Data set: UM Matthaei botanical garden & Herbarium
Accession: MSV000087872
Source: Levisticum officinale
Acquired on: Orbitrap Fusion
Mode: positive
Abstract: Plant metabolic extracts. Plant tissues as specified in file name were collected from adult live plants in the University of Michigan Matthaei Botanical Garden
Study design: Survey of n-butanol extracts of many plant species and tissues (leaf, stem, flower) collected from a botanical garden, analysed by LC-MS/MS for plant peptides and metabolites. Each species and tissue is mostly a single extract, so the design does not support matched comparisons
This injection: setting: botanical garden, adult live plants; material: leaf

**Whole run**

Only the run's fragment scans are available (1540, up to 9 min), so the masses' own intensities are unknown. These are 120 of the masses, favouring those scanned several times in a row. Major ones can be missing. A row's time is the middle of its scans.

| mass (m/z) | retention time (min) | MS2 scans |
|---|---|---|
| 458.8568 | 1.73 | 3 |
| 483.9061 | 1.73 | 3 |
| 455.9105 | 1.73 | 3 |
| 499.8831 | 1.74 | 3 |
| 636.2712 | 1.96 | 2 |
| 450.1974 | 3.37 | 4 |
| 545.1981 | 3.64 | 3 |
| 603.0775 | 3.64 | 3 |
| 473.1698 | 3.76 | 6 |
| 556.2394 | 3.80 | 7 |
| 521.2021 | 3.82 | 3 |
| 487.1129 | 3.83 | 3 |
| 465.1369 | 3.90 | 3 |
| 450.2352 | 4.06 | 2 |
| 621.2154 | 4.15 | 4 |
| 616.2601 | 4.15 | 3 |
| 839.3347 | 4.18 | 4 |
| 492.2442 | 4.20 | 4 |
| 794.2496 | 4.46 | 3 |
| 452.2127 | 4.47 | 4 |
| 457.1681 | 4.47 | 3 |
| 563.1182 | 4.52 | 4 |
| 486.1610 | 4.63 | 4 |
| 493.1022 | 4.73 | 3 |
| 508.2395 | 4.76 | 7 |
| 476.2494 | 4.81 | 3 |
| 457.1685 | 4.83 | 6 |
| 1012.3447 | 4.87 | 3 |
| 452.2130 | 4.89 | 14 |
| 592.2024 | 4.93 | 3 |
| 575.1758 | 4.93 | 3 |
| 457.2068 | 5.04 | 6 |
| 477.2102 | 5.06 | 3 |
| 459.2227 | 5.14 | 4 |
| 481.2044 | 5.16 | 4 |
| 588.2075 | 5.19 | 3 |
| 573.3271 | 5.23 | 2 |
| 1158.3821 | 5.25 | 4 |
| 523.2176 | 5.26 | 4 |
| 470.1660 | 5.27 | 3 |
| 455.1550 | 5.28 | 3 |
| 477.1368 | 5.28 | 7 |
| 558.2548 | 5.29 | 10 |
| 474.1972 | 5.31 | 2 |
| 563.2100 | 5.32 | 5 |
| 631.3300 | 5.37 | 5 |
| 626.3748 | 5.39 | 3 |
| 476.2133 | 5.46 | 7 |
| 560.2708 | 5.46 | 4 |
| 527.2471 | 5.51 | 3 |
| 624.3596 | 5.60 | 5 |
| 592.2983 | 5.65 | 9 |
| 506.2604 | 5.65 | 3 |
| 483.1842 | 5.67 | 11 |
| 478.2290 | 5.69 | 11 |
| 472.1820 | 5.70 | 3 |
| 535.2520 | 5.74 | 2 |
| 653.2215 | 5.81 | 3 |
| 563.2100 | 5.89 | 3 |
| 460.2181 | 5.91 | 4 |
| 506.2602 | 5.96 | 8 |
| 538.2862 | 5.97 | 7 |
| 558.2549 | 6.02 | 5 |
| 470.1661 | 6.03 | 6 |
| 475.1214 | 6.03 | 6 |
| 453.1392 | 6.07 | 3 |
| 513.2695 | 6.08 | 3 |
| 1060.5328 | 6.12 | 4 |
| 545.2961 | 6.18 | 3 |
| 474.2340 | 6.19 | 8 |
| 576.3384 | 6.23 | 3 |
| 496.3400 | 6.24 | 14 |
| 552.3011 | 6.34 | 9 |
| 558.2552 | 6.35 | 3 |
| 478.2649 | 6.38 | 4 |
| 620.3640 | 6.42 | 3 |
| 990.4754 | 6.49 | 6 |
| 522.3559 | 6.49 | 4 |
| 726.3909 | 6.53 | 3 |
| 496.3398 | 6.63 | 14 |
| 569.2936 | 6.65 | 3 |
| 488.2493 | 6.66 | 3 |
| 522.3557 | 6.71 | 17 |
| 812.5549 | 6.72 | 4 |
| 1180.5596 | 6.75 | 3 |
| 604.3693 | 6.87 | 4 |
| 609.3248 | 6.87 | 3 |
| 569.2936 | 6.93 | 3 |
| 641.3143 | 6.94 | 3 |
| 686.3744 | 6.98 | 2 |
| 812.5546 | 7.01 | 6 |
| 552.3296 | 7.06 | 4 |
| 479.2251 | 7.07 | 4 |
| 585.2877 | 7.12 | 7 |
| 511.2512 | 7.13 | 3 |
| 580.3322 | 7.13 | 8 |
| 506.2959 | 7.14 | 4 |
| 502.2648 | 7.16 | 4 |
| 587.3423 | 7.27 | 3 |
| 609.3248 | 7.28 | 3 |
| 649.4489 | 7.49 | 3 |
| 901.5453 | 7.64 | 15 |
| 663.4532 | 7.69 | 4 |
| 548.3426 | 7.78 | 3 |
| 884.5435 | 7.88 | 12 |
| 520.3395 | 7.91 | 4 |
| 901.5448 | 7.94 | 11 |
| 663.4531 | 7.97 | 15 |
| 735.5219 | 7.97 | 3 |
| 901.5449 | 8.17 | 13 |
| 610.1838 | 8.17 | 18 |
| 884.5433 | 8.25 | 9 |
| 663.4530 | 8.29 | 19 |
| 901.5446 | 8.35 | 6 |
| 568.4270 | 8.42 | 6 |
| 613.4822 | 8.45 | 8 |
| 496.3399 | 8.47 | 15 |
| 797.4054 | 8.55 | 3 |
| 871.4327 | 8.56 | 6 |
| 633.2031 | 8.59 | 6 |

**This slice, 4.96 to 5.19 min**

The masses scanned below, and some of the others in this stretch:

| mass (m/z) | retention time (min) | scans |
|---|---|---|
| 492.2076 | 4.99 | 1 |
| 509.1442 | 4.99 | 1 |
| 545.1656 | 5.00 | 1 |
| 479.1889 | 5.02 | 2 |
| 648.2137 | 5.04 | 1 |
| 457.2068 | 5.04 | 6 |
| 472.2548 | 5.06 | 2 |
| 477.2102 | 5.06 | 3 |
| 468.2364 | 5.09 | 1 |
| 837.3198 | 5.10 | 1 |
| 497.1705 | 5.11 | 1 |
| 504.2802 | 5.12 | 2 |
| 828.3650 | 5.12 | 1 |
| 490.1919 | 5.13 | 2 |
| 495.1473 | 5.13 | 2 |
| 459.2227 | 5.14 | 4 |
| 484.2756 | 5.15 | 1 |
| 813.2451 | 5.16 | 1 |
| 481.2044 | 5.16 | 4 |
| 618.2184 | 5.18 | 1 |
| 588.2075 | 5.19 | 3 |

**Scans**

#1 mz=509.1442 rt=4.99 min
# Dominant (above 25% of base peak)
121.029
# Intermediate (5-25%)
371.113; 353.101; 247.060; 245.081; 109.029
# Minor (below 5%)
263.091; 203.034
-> The ion is C27H25O10+. Estimated probability 0.95.
Annotated peaks: 109.029 = C6H5O2+; 121.029 = C7H5O2+; 245.081 = C14H13O4+; 247.060 = C13H11O5+; 371.113 = C20H19O7+

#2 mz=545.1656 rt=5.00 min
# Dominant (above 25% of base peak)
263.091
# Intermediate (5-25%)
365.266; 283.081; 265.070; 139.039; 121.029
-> Ion C27H29O12+, likely [M+H]+ of C27H28O12; structure open. Estimated probability 0.94.
Possible structures for C27H28O12 [M+H]+ (probability): CC(C)(OC1OC(COC(=O)c2ccc(O)cc2)C(O)C(O)C1O)C1Cc2cc3ccc(=O)oc3c(O)c2O1 (in silico): 0.17; other: 0.83
Annotated peaks: 121.029 = C7H5O2+; 139.039 = C7H7O3+; 263.091 = C14H15O5+; 265.070 = C13H13O6+; 283.081 = C13H15O7+

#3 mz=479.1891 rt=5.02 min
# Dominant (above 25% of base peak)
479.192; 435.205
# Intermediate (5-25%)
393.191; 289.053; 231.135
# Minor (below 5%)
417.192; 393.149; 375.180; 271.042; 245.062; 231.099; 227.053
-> Ion C22H32NaO10+, likely [M+Na]+ of C22H32O10; structure open.

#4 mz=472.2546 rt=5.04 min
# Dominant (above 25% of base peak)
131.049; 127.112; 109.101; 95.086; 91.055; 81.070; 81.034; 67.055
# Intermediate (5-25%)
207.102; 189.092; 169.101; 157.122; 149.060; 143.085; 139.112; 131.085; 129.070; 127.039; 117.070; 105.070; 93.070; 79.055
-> Tentative composition C24H34N5O5+. The call may need more than this one scan. Estimated probability 0.53.
Possible structures for C24H33N5O5 [M+H]+ (probability): CCC(C)C(NC(=O)CN)C(=O)N1CCCC1C(=O)NC(Cc1c[nH]c2ccccc12)C(=O)O (in silico): 0.06; CC(C)CC(NC(=O)CN)C(=O)N1CCCC1C(=O)NC(Cc1c[nH]c2ccccc12)C(=O)O (in silico): 0.04; other: 0.90
Annotated peaks: 67.055 = C5H7+; 79.055 = C6H7+; 81.034 = C5H5O+; 81.070 = C6H9+; 91.055 = C7H7+; 93.070 = C7H9+; 95.086 = C7H11+; 105.070 = C8H9+; 109.101 = C8H13+; 117.070 = C9H9+; 127.039 = C6H7O3+; 127.112 = C8H15O+; 129.070 = C10H9+; 131.049 = C9H7O+; 131.085 = C10H11+; 139.112 = C9H15O+; 143.085 = C11H11+; 149.060 = C9H9O2+; 157.122 = C9H17O2+; 169.101 = C13H13+; 189.092 = C12H13O2+; 207.102 = C12H15O3+

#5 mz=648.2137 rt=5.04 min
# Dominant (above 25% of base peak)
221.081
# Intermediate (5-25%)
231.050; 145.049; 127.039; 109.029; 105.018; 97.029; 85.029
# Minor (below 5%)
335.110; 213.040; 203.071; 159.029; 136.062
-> Ion C27H38NO17+, likely [M+NH4]+ of C27H34O17; structure open. Estimated probability 0.81.
Annotated peaks: 85.029 = C4H5O2+; 97.029 = C5H5O2+; 105.018 = C3H5O4+; 109.029 = C6H5O2+; 127.039 = C6H7O3+; 145.049 = C6H9O4+; 221.081 = C12H13O4+; 231.050 = C9H11O7+

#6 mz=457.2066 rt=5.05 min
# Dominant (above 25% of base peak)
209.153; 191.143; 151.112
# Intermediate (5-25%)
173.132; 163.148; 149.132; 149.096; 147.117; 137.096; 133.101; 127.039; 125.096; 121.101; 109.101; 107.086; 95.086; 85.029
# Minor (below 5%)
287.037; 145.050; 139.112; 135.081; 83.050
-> Appears at about the same time as scan 3, and the two masses fit one molecule, C22H32O10, as [M+Na]+ there and [M+H]+ here. That would make the ion C22H33O10+.
Possible structures for C22H32O10 [M+H]+ (probability): CC1=CC(=O)CC(C)(C)C1C=CC(C)OC1OC(COC(=O)CC(=O)O)C(O)C(O)C1O (in silico): 0.14; other: 0.86
Annotated peaks: 83.050 = C5H7O+; 85.029 = C4H5O2+; 95.086 = C7H11+; 107.086 = C8H11+; 109.101 = C8H13+; 121.101 = C9H13+; 125.096 = C8H13O+; 127.039 = C6H7O3+; 133.101 = C10H13+; 135.081 = C9H11O+; 137.096 = C9H13O+; 147.117 = C11H15+; 149.096 = C10H13O+; 149.132 = C11H17+; 151.112 = C10H15O+; 163.148 = C12H19+; 173.132 = C13H17+; 191.143 = C13H19O+; 209.153 = C13H21O2+

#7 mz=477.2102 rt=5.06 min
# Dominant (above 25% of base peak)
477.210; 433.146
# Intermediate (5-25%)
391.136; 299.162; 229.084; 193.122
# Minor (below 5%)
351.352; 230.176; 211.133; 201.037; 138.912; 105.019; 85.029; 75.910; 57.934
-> Tentative composition C23H34NaO9+. This scan alone may not settle the call. Estimated probability 0.69.
Annotated peaks: 85.029 = C4H5O2+; 105.019 = C3H5O4+; 193.122 = C12H17O2+; 201.037 = C6H10NaO6+; 211.133 = C12H19O3+; 229.084 = C12H14NaO3+; 299.162 = C17H24NaO3+; 391.136 = C18H24NaO8+ loss of C5H10O; 433.146 = C20H26NaO9+ loss of C3H8; 477.210 = C23H34NaO9+ precursor

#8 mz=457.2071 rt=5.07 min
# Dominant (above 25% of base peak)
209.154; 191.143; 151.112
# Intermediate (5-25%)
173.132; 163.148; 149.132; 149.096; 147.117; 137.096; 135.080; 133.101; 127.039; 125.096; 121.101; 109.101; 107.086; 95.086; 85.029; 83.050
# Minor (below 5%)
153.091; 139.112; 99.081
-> Comes out with scan 3, and together they fit one molecule, C22H32O10, as [M+Na]+ there and [M+H]+ here. So this ion is probably C22H33O10+.
Annotated peaks: 83.050 = C5H7O+; 85.029 = C4H5O2+; 95.086 = C7H11+; 107.086 = C8H11+; 109.101 = C8H13+; 121.101 = C9H13+; 125.096 = C8H13O+; 127.039 = C6H7O3+; 133.101 = C10H13+; 135.080 = C9H11O+; 137.096 = C9H13O+; 147.117 = C11H15+; 149.096 = C10H13O+; 149.132 = C11H17+; 151.112 = C10H15O+; 163.148 = C12H19+; 173.132 = C13H17+; 191.143 = C13H19O+; 209.154 = C13H21O2+

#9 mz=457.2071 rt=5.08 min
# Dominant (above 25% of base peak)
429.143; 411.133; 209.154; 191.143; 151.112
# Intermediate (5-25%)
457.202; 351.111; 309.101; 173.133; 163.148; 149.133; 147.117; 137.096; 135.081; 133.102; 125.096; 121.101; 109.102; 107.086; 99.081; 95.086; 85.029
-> Comes out with scan 3, and together they fit one molecule, C22H32O10, as [M+Na]+ there and [M+H]+ here. The ion is then C22H33O10+.
Possible structures for C22H32O10 [M+H]+ (probability): CC1=CC(=O)CC(C)(C)C1C=CC(C)OC1OC(COC(=O)CC(=O)O)C(O)C(O)C1O (in silico): 0.14; other: 0.86
Annotated peaks: 85.029 = C4H5O2+; 95.086 = C7H11+; 99.081 = C6H11O+; 107.086 = C8H11+; 109.102 = C8H13+; 121.101 = C9H13+; 125.096 = C8H13O+; 133.102 = C10H13+; 135.081 = C9H11O+; 137.096 = C9H13O+; 147.117 = C11H15+; 149.133 = C11H17+; 151.112 = C10H15O+; 163.148 = C12H19+; 173.133 = C13H17+; 191.143 = C13H19O+; 209.154 = C13H21O2+; 457.202 = C22H33O10+ precursor

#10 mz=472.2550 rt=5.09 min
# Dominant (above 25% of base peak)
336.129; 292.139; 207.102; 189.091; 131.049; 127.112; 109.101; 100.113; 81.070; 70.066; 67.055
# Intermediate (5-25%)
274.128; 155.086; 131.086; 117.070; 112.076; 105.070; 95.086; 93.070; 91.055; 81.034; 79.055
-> Formula candidates: C23H38NO9+ 0.54. Assuming C23H38NO9+: fragment formulas: 336.129 C13H22NO9+, 292.139 C12H22NO7+, 274.128 C12H20NO6+, 207.102 C12H15O3+, 189.091 C12H13O2+, 155.086 C12H11+, 131.086 C10H11+, 131.049 C9H7O+, 127.112 C8H15O+, 117.070 C9H9+, 109.101 C8H13+, 105.070 C8H9+, 95.086 C7H11+, 93.070 C7H9+, 91.055 C7H7+, 81.070 C6H9+, 81.034 C5H5O+, 79.055 C6H7+, 67.055 C5H7+. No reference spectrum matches.

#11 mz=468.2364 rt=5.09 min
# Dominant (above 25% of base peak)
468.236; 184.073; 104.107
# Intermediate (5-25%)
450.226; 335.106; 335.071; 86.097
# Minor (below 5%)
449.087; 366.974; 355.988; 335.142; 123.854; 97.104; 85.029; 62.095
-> A weak lead: LPC 12:2;O2, C20H38NO9P, [M+H]+. Estimated probability 0.56.
Annotated peaks: 86.097 = C5H12N+; 104.107 = C5H14NO+; 184.073 = C5H15NO4P+; 450.226 = C20H37NO8P+ loss of H2O; 468.236 = C20H39NO9P+ precursor

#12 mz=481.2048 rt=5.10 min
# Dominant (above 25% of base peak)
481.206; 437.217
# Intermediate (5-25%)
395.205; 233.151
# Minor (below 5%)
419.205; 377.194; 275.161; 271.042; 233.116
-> Ion C22H34NaO10+, likely [M+Na]+ of C22H34O10; structure open. Estimated probability 0.97.
Possible structures for C22H34O10 [M+Na]+ (probability): CC1=CC(=O)CC(C)(C)C1CCC(C)OC1OC(COC(=O)CC(=O)O)C(O)C(O)C1O: 0.35; other: 0.65
Annotated peaks: 233.151 = C13H22NaO2+; 395.205 = C19H32NaO7+ loss of C3H2O3; 419.205 = C21H32NaO7+ loss of CH2O3; 437.217 = C21H34NaO8+ loss of CO2; 481.206 = C22H34NaO10+ precursor

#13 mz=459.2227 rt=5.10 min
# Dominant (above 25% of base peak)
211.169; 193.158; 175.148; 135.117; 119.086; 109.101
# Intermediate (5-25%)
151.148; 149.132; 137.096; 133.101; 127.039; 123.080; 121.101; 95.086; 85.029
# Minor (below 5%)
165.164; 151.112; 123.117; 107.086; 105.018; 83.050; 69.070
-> Appears at about the same time as scan 12, and the two masses fit one molecule, C22H34O10, as [M+Na]+ there and [M+H]+ here. [M+H]+ of C22H34O10; a weak lead is CC1=CC(=O)CC(C)(C)C1CCC(C)OC1OC(COC(=O)CC(=O)O)C(O)C(O)C1O or something close to it. Estimated probability 0.70. Likely class: Fatty Acyls.
Annotated peaks: 85.029 = C4H5O2+; 95.086 = C7H11+; 107.086 = C8H11+; 109.101 = C8H13+; 119.086 = C9H11+; 121.101 = C9H13+; 123.080 = C8H11O+; 127.039 = C6H7O3+; 133.101 = C10H13+; 135.117 = C10H15+; 137.096 = C9H13O+; 149.132 = C11H17+; 151.148 = C11H19+; 175.148 = C13H19+; 193.158 = C13H21O+; 211.169 = C13H23O2+

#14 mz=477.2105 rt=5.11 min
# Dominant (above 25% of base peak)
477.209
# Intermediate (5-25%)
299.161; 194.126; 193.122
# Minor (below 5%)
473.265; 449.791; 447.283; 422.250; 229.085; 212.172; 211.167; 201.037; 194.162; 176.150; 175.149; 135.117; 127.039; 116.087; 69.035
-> Fragments with one fitting formula: 135.117 C10H15+, 127.039 C6H7O3+. No formula scored well. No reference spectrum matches.

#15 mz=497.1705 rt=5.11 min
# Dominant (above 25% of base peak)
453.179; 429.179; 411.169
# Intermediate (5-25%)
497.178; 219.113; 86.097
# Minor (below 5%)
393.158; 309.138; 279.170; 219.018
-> Fragments with one fitting formula: 86.097 C5H12N+. Formula candidates: C21H29N4O8S+ 0.09. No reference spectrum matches.

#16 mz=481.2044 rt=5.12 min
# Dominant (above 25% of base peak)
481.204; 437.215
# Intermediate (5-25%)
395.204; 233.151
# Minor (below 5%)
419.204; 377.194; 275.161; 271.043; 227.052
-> Elutes with scan 13, and together they fit one molecule, C22H34O10, as [M+H]+ there and [M+Na]+ here. That would make the ion C22H34NaO10+.
Possible structures for C22H34O10 [M+Na]+ (probability): CC1=CC(=O)CC(C)(C)C1CCC(C)OC1OC(COC(=O)CC(=O)O)C(O)C(O)C1O: 0.35; other: 0.65
Annotated peaks: 233.151 = C13H22NaO2+; 271.043 = C9H12NaO8+; 395.204 = C19H32NaO7+ loss of C3H2O3; 419.204 = C21H32NaO7+ loss of CH2O3; 437.215 = C21H34NaO8+ loss of CO2; 481.204 = C22H34NaO10+ precursor

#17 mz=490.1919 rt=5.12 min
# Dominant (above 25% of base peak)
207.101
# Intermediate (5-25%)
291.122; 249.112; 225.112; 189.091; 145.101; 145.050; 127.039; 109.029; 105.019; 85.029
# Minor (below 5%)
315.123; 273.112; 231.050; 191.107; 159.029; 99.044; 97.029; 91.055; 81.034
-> Ion C21H32NO12+, likely [M+NH4]+ of C21H28O12; structure open. Estimated probability 0.99.
Annotated peaks: 85.029 = C4H5O2+; 97.029 = C5H5O2+; 105.019 = C3H5O4+; 109.029 = C6H5O2+; 127.039 = C6H7O3+; 145.050 = C6H9O4+; 145.101 = C11H13+; 189.091 = C12H13O2+; 207.101 = C12H15O3+; 225.112 = C12H17O4+; 249.112 = C14H17O4+; 291.122 = C16H19O5+

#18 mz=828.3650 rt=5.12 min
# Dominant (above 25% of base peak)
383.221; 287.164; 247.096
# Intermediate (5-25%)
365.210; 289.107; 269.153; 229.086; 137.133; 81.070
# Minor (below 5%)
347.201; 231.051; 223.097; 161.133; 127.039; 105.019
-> Tentative composition C39H58NO18+. Estimated probability 0.60.
Annotated peaks: 81.070 = C6H9+; 137.133 = C10H17+; 223.097 = C12H15O4+; 229.086 = C14H13O3+; 247.096 = C14H15O4+; 287.164 = C18H23O3+; 289.107 = C16H17O5+; 365.210 = C24H29O3+; 383.221 = C24H31O4+

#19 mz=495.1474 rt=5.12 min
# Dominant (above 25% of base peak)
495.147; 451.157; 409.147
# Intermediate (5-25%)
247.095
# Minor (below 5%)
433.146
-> Appears at about the same time as scan 17, and together they fit one molecule, C21H28O12, as [M+NH4]+ there and [M+Na]+ here. That would make the ion C21H28NaO12+.
Annotated peaks: 247.095 = C12H16NaO4+; 409.147 = C18H26NaO9+ loss of C3H2O3; 451.157 = C20H28NaO10+ loss of CO2; 495.147 = C21H28NaO12+ precursor

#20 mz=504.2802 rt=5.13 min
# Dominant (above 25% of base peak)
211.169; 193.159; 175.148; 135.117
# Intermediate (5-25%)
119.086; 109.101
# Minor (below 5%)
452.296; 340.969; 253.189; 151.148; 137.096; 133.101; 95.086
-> Ion C24H42NO10+, likely [M+NH4]+ of C24H38O10; structure open. Estimated probability 0.98.
Annotated peaks: 109.101 = C8H13+; 119.086 = C9H11+; 135.117 = C10H15+; 137.096 = C9H13O+; 175.148 = C13H19+; 193.159 = C13H21O+; 211.169 = C13H23O2+

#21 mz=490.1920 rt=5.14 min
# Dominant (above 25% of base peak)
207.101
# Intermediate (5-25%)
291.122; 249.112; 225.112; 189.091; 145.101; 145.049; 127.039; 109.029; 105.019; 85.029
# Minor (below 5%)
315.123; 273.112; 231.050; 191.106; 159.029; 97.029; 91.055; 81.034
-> Ion C21H32NO12+, likely [M+NH4]+ of C21H28O12; structure open. Estimated probability 0.98.
Annotated peaks: 85.029 = C4H5O2+; 97.029 = C5H5O2+; 105.019 = C3H5O4+; 109.029 = C6H5O2+; 127.039 = C6H7O3+; 145.049 = C6H9O4+; 145.101 = C11H13+; 189.091 = C12H13O2+; 207.101 = C12H15O3+; 225.112 = C12H17O4+; 231.050 = C9H11O7+; 249.112 = C14H17O4+; 291.122 = C16H19O5+

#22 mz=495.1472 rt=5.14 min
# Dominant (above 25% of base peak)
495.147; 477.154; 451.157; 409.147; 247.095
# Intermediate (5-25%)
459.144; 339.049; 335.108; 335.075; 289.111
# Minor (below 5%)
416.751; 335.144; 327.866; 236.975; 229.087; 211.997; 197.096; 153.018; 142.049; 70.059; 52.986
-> Appears at about the same time as scan 17, and the two masses fit one molecule, C21H28O12, as [M+NH4]+ there and [M+Na]+ here. So this ion is probably C21H28NaO12+.
Annotated peaks: 153.018 = C7H5O4+; 229.087 = C14H13O3+; 247.095 = C12H16NaO4+; 335.075 = C14H16NaO8+; 339.049 = C18H11O7+; 409.147 = C18H26NaO9+ loss of C3H2O3; 451.157 = C20H28NaO10+ loss of CO2; 495.147 = C21H28NaO12+ precursor

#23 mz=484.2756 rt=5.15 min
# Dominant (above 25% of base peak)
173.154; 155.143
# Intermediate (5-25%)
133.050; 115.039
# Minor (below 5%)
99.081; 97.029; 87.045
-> Ion C21H42NO11+, likely [M+NH4]+ of C21H38O11; structure open. Estimated probability 0.99.
Annotated peaks: 115.039 = C5H7O3+; 133.050 = C5H9O4+; 155.143 = C10H19O+; 173.154 = C10H21O2+

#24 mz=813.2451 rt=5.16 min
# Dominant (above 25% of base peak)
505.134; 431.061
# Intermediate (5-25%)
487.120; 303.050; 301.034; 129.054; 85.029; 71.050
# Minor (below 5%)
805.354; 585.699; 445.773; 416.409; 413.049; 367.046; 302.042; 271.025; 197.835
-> Tentative composition C36H45O21+. Estimated probability 0.51.
Annotated peaks: 71.050 = C4H7O+; 85.029 = C4H5O2+; 129.054 = C6H9O3+; 301.034 = C15H9O7+; 303.050 = C15H11O7+; 413.049 = C20H13O10+; 431.061 = C20H15O11+; 505.134 = C24H25O12+

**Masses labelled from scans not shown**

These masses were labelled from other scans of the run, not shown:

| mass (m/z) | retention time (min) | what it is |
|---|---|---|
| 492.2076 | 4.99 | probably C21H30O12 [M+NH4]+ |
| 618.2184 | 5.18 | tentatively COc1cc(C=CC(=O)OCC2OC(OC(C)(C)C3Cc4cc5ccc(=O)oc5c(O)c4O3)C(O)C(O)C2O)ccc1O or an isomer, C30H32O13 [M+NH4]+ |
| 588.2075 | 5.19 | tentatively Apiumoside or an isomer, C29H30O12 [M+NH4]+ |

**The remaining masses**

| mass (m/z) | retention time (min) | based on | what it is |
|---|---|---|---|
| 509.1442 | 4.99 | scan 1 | C27H25O10+ |
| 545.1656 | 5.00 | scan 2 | probably C27H28O12 [M+H]+ |
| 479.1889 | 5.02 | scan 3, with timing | probably [M+Na]+ of the molecule that gives 457.2068 (C22H32O10) |
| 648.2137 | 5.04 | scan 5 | probably C27H34O17 [M+NH4]+ |
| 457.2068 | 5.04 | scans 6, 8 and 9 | probably C22H32O10 [M+H]+ |
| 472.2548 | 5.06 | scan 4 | tentatively C24H34N5O5+ |
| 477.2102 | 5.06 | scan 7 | tentatively C23H34NaO9+ |
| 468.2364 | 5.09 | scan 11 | tentatively LPC 12:2;O2, C20H38NO9P [M+H]+ |
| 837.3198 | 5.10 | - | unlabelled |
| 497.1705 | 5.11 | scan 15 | unlabelled |
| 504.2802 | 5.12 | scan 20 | probably C24H38O10 [M+NH4]+ |
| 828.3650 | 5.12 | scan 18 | tentatively C39H58NO18+ |
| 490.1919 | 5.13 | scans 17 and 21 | probably C21H28O12 [M+NH4]+ |
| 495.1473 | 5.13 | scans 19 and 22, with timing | probably [M+Na]+ of the molecule that gives 490.1919 (C21H28O12) |
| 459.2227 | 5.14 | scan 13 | tentatively CC1=CC(=O)CC(C)(C)C1CCC(C)OC1OC(COC(=O)CC(=O)O)C(O)C(O)C1O or an isomer, C22H34O10 [M+H]+ |
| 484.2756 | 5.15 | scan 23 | probably C21H38O11 [M+NH4]+ |
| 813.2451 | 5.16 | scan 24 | tentatively C36H45O21+ |
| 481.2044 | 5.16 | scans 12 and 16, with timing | probably [M+Na]+ of the molecule that gives 459.2227 (C22H34O10) |

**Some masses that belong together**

- At 5.04 min, 2 masses probably come from one molecule, C22H32O10: 457.2068 [M+H]+ and 479.1889 [M+Na]+.
- At 5.13 min, 2 masses probably come from one molecule, C21H28O12: 490.1919 [M+NH4]+ and 495.1473 [M+Na]+.
- At 5.14 min, 2 masses probably come from one molecule, tentatively CC1=CC(=O)CC(C)(C)C1CCC(C)OC1OC(COC(=O)CC(=O)O)C(O)C(O)C1O or an isomer (C22H34O10): 459.2227 [M+H]+ and 481.2044 [M+Na]+.